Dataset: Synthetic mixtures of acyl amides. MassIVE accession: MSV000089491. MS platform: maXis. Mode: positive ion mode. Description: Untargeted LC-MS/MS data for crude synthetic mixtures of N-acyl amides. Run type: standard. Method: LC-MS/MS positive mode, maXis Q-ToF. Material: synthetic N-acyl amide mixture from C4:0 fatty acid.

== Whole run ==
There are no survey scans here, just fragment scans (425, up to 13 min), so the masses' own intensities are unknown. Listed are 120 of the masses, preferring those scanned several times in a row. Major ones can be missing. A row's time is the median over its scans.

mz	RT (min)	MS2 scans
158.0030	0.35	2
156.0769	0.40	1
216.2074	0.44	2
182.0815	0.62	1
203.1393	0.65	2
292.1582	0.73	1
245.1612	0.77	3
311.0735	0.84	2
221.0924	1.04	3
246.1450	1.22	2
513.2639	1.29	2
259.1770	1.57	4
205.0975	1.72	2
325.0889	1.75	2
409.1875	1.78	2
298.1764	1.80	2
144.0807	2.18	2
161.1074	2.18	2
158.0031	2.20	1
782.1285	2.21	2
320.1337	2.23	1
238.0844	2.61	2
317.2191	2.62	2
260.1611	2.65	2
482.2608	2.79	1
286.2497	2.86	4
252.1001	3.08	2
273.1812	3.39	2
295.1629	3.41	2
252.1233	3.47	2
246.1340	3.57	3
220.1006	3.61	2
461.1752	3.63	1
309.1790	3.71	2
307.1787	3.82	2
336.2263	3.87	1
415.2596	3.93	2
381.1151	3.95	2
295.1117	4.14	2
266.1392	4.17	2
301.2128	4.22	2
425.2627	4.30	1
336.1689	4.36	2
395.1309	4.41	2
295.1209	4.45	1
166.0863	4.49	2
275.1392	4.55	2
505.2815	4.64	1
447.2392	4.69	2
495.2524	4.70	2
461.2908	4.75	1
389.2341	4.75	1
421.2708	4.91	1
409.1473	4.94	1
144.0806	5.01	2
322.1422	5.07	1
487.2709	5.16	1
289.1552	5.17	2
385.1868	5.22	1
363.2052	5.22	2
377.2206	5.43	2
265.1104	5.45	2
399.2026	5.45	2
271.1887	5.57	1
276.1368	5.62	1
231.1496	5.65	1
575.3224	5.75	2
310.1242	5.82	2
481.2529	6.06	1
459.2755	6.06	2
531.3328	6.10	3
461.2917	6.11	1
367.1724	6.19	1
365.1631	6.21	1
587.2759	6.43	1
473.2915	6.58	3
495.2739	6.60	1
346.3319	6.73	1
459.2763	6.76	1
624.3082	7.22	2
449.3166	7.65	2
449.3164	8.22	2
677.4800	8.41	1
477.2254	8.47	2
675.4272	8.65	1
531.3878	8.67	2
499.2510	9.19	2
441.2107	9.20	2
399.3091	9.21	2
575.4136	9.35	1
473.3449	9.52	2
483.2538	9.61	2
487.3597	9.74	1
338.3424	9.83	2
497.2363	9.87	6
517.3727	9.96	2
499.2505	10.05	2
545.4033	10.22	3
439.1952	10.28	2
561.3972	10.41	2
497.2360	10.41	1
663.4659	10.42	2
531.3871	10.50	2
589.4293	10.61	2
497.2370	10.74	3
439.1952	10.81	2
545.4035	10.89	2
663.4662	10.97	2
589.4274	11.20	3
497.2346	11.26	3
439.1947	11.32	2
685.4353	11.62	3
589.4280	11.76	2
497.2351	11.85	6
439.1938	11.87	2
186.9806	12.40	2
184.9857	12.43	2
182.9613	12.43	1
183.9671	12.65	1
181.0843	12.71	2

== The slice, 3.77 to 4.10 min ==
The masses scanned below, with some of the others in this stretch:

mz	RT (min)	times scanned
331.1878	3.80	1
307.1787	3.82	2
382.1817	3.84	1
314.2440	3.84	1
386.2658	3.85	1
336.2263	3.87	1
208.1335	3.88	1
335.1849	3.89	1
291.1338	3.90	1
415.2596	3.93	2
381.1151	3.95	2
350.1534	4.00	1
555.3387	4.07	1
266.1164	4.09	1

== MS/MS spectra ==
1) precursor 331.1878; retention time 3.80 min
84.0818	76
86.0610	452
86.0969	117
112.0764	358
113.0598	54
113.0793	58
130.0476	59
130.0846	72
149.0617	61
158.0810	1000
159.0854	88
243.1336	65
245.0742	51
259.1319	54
Small ions: 158.0810 C7H12NO3+, 113.0598 C6H9O2+, 86.0969 C5H12N+.

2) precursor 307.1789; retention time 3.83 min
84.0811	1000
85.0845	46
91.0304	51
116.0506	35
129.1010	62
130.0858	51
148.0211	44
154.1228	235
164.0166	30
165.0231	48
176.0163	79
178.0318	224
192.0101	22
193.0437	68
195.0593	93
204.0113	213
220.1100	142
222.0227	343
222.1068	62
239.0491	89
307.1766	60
Small ions: 154.1228 C9H16NO+, 84.0811 C5H10N+. Commonly read as 84.0811 (lysine or pipecolate immonium), though other structures fit.

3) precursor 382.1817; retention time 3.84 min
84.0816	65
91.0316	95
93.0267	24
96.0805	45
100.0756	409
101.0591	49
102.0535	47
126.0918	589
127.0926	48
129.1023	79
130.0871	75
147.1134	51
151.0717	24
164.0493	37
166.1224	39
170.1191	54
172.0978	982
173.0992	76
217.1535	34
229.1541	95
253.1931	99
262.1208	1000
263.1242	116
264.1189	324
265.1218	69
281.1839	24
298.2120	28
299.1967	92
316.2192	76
Small ions: 129.1023 C6H13N2O+, 126.0918 C7H12NO+, 100.0756 C5H10NO+.

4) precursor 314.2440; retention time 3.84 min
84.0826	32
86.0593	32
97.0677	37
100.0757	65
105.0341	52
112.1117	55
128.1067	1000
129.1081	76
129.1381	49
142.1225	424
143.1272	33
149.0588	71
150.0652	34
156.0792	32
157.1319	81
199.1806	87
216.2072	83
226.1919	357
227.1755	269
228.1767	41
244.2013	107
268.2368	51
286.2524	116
C16H32N3O3+; most likely C16H31N3O3 as [M+H]+. No structure assigned. (p = 0.84).
Annotated peaks: 100.0757 C5H10NO+; 105.0341 C7H5O+; 112.1117 C7H14N+; 128.1067 C7H14NO+; 129.1381 C7H17N2+; 142.1225 C8H16NO+; 149.0588 C9H9O2+; 199.1806 C11H23N2O+; 216.2072 C11H26N3O+ (loss of C5H6O2); 226.1919 C12H24N3O+ (loss of C4H8O2); 227.1755 C12H23N2O2+ (loss of C4H9NO); 244.2013 C12H26N3O2+ (loss of C4H6O)

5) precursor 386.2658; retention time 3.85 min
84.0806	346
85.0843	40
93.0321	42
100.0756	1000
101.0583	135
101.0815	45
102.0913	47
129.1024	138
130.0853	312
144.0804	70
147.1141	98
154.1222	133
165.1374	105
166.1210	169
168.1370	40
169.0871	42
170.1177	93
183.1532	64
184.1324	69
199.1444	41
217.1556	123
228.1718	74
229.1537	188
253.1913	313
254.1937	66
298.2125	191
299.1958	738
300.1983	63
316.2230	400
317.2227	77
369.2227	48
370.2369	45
Ion formula probably C19H36N3O5+. (p = 0.66).
Annotated peaks: 84.0806 C5H10N+; 100.0756 C5H10NO+; 102.0913 C5H12NO+; 129.1024 C6H13N2O+; 130.0853 C6H12NO2+; 144.0804 C10H10N+; 154.1222 C9H16NO+; 170.1177 C9H16NO2+; 184.1324 C10H18NO2+; 199.1444 C10H19N2O2+; 217.1556 C10H21N2O3+; 229.1537 C11H21N2O3+; 253.1913 C14H25N2O2+; 298.2125 C15H28N3O3+ (loss of C4H8O2); 299.1958 C15H27N2O4+ (loss of C4H9NO); 316.2230 C15H30N3O4+ (loss of C4H6O)

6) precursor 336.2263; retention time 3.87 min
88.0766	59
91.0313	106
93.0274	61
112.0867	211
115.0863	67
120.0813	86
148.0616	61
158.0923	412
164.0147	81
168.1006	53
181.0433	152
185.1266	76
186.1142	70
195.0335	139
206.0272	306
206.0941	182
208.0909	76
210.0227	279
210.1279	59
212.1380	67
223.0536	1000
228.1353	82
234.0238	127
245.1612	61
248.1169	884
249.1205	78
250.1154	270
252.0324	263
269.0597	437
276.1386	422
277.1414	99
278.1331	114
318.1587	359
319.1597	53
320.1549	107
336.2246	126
Comes out with scan 4, and the two masses fit one molecule, C16H31N3O3, as [M+H]+ there and [M+Na]+ here. That would make the ion C16H31N3NaO3+.

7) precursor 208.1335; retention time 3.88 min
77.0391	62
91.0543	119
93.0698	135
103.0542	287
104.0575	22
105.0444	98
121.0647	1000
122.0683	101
Ion formula C12H18NO2+; adduct and structure open. (p = 1.00).
Annotated peaks: 77.0391 C6H5+; 91.0543 C7H7+; 93.0698 C7H9+; 103.0542 C8H7+; 121.0647 C8H9O+ (loss of C4H9NO)

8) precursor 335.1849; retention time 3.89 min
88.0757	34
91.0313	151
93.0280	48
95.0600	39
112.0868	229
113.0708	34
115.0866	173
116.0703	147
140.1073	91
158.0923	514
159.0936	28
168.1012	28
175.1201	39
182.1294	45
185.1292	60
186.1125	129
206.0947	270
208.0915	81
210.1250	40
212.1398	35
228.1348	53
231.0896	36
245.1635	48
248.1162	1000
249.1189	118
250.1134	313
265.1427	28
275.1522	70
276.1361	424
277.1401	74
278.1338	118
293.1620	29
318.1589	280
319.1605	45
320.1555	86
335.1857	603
Ranked ion formulas (unconfirmed): C14H28ClN4O3+, score 0.29. Neutral losses: NH3 to 318.1589. Small ions: 158.0923 C6H12N3O2+, 140.1073 C8H14NO+, 116.0703 C5H10NO2+, 115.0866 C5H11N2O+, 112.0868 C5H10N3+.

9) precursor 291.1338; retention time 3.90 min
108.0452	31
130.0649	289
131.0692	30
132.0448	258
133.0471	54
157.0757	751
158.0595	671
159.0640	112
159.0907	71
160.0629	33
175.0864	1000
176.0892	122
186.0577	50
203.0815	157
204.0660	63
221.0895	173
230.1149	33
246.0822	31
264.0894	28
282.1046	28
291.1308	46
C15H19N2O4+; most likely C15H18N2O4 as [M+H]+. No structure assigned. (p = 0.88).
Annotated peaks: 130.0649 C9H8N+; 132.0448 C8H6NO+; 157.0757 C10H9N2+; 158.0595 C10H8NO+; 159.0907 C10H11N2+; 175.0864 C10H11N2O+; 203.0815 C11H11N2O2+ (loss of C4H8O2); 204.0660 C11H10NO3+ (loss of C4H9NO); 291.1308 C15H19N2O4+ (precursor)
Possible structures for C15H18N2O4 [M+H]+ (probability): 2-(butanoylamino)-3-(5-hydroxy-1H-indol-3-yl)propanoic acid, CCCC(=O)NC(Cc1c[nH]c2ccc(O)cc12)C(=O)O: 19%; CCCC(=O)NC(CC1C(=O)Nc2ccccc21)C(=O)O (in silico): 3%; something else: 78%

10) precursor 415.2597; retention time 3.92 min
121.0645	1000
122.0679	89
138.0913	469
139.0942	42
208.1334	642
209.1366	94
Ion formula C24H35N2O4+; adduct and structure open. (p = 1.00).
Annotated peaks: 121.0645 C8H9O+; 138.0913 C8H12NO+; 208.1334 C12H18NO2+

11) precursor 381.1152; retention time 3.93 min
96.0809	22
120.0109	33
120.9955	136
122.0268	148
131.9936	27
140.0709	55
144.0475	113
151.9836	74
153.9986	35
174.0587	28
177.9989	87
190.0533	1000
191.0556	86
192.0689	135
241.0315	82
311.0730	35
C14H25N2O6S2+; most likely C14H24N2O6S2 as [M+H]+. No structure assigned. (p = 0.99).
Annotated peaks: 120.9955 C3H5O3S+; 122.0268 C3H8NO2S+; 140.0709 C7H10NO2+; 144.0475 C6H10NOS+; 151.9836 C3H6NO2S2+; 177.9989 C5H8NO2S2+; 190.0533 C7H12NO3S+; 192.0689 C7H14NO3S+; 241.0315 C6H13N2O4S2+
Possible structures for C14H24N2O6S2 [M+H]+ (probability): CCCC(=O)NC(CSSCC(NC(=O)CCC)C(=O)O)C(=O)O: 48%; CC(C)C(=O)NC(CSSCC(NC(=O)C(C)C)C(=O)O)C(=O)O: 15%; CCCC(=O)N(C(=O)CCC)C(CSSCC(N)C(=O)O)C(=O)O: 6%; something else: 31%

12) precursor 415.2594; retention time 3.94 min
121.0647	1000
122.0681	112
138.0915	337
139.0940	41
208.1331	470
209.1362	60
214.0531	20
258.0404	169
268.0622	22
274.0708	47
Ion formula C24H35N2O4+; adduct and structure open. (p = 1.00).
Annotated peaks: 121.0647 C8H9O+; 138.0915 C8H12NO+; 208.1331 C12H18NO2+

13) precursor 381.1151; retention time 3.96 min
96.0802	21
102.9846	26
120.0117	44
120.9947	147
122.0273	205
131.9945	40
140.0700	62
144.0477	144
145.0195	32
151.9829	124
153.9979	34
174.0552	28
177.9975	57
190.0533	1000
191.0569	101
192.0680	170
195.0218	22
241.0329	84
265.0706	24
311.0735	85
C14H25N2O6S2+; most likely C14H24N2O6S2 as [M+H]+. No structure assigned. (p = 0.99).
Annotated peaks: 120.0117 C3H6NO2S+; 120.9947 C3H5O3S+; 122.0273 C3H8NO2S+; 140.0700 C7H10NO2+; 144.0477 C6H10NOS+; 151.9829 C3H6NO2S2+; 190.0533 C7H12NO3S+; 311.0735 C10H19N2O5S2+ (loss of C4H6O)
Possible structures for C14H24N2O6S2 [M+H]+ (probability): CCCC(=O)NC(CSSCC(NC(=O)CCC)C(=O)O)C(=O)O: 48%; CC(C)C(=O)NC(CSSCC(NC(=O)C(C)C)C(=O)O)C(=O)O: 15%; CCCC(=O)N(C(=O)CCC)C(CSSCC(N)C(=O)O)C(=O)O: 6%; something else: 31%

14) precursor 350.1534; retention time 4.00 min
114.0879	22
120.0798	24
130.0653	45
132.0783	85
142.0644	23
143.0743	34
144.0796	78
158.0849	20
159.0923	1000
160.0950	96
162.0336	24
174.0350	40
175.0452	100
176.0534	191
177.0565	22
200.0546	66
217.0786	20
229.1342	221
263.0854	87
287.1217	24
Ranked ion formulas (unconfirmed): C17H24N3O3S+, score 0.15.

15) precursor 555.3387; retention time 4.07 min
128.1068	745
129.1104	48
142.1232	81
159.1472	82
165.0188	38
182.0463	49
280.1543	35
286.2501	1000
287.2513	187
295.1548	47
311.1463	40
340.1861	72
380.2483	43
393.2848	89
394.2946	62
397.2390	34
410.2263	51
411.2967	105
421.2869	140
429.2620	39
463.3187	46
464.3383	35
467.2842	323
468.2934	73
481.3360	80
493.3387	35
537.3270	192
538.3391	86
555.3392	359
Neutral losses: H2O to 537.3270. Small ions: 142.1232 C8H16NO+, 128.1068 C7H14NO+.

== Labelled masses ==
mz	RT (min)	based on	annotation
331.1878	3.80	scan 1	not assigned
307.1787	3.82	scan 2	not assigned
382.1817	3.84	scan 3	not assigned
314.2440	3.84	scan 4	probably C16H31N3O3 [M+H]+
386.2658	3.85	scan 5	tentatively C19H36N3O5+
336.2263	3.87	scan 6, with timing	probably [M+Na]+ of the molecule that gives 314.2440 (C16H31N3O3)
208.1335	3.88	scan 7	C12H18NO2+
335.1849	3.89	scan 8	not assigned
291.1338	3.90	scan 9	probably C15H18N2O4 [M+H]+
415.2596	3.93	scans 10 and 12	C24H35N2O4+
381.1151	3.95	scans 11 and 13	probably C14H24N2O6S2 [M+H]+
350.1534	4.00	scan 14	not assigned
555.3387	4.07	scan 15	not assigned
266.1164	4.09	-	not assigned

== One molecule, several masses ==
- At 3.84 min, 2 masses probably come from one molecule, C16H31N3O3: 314.2440 [M+H]+ and 336.2263 [M+Na]+.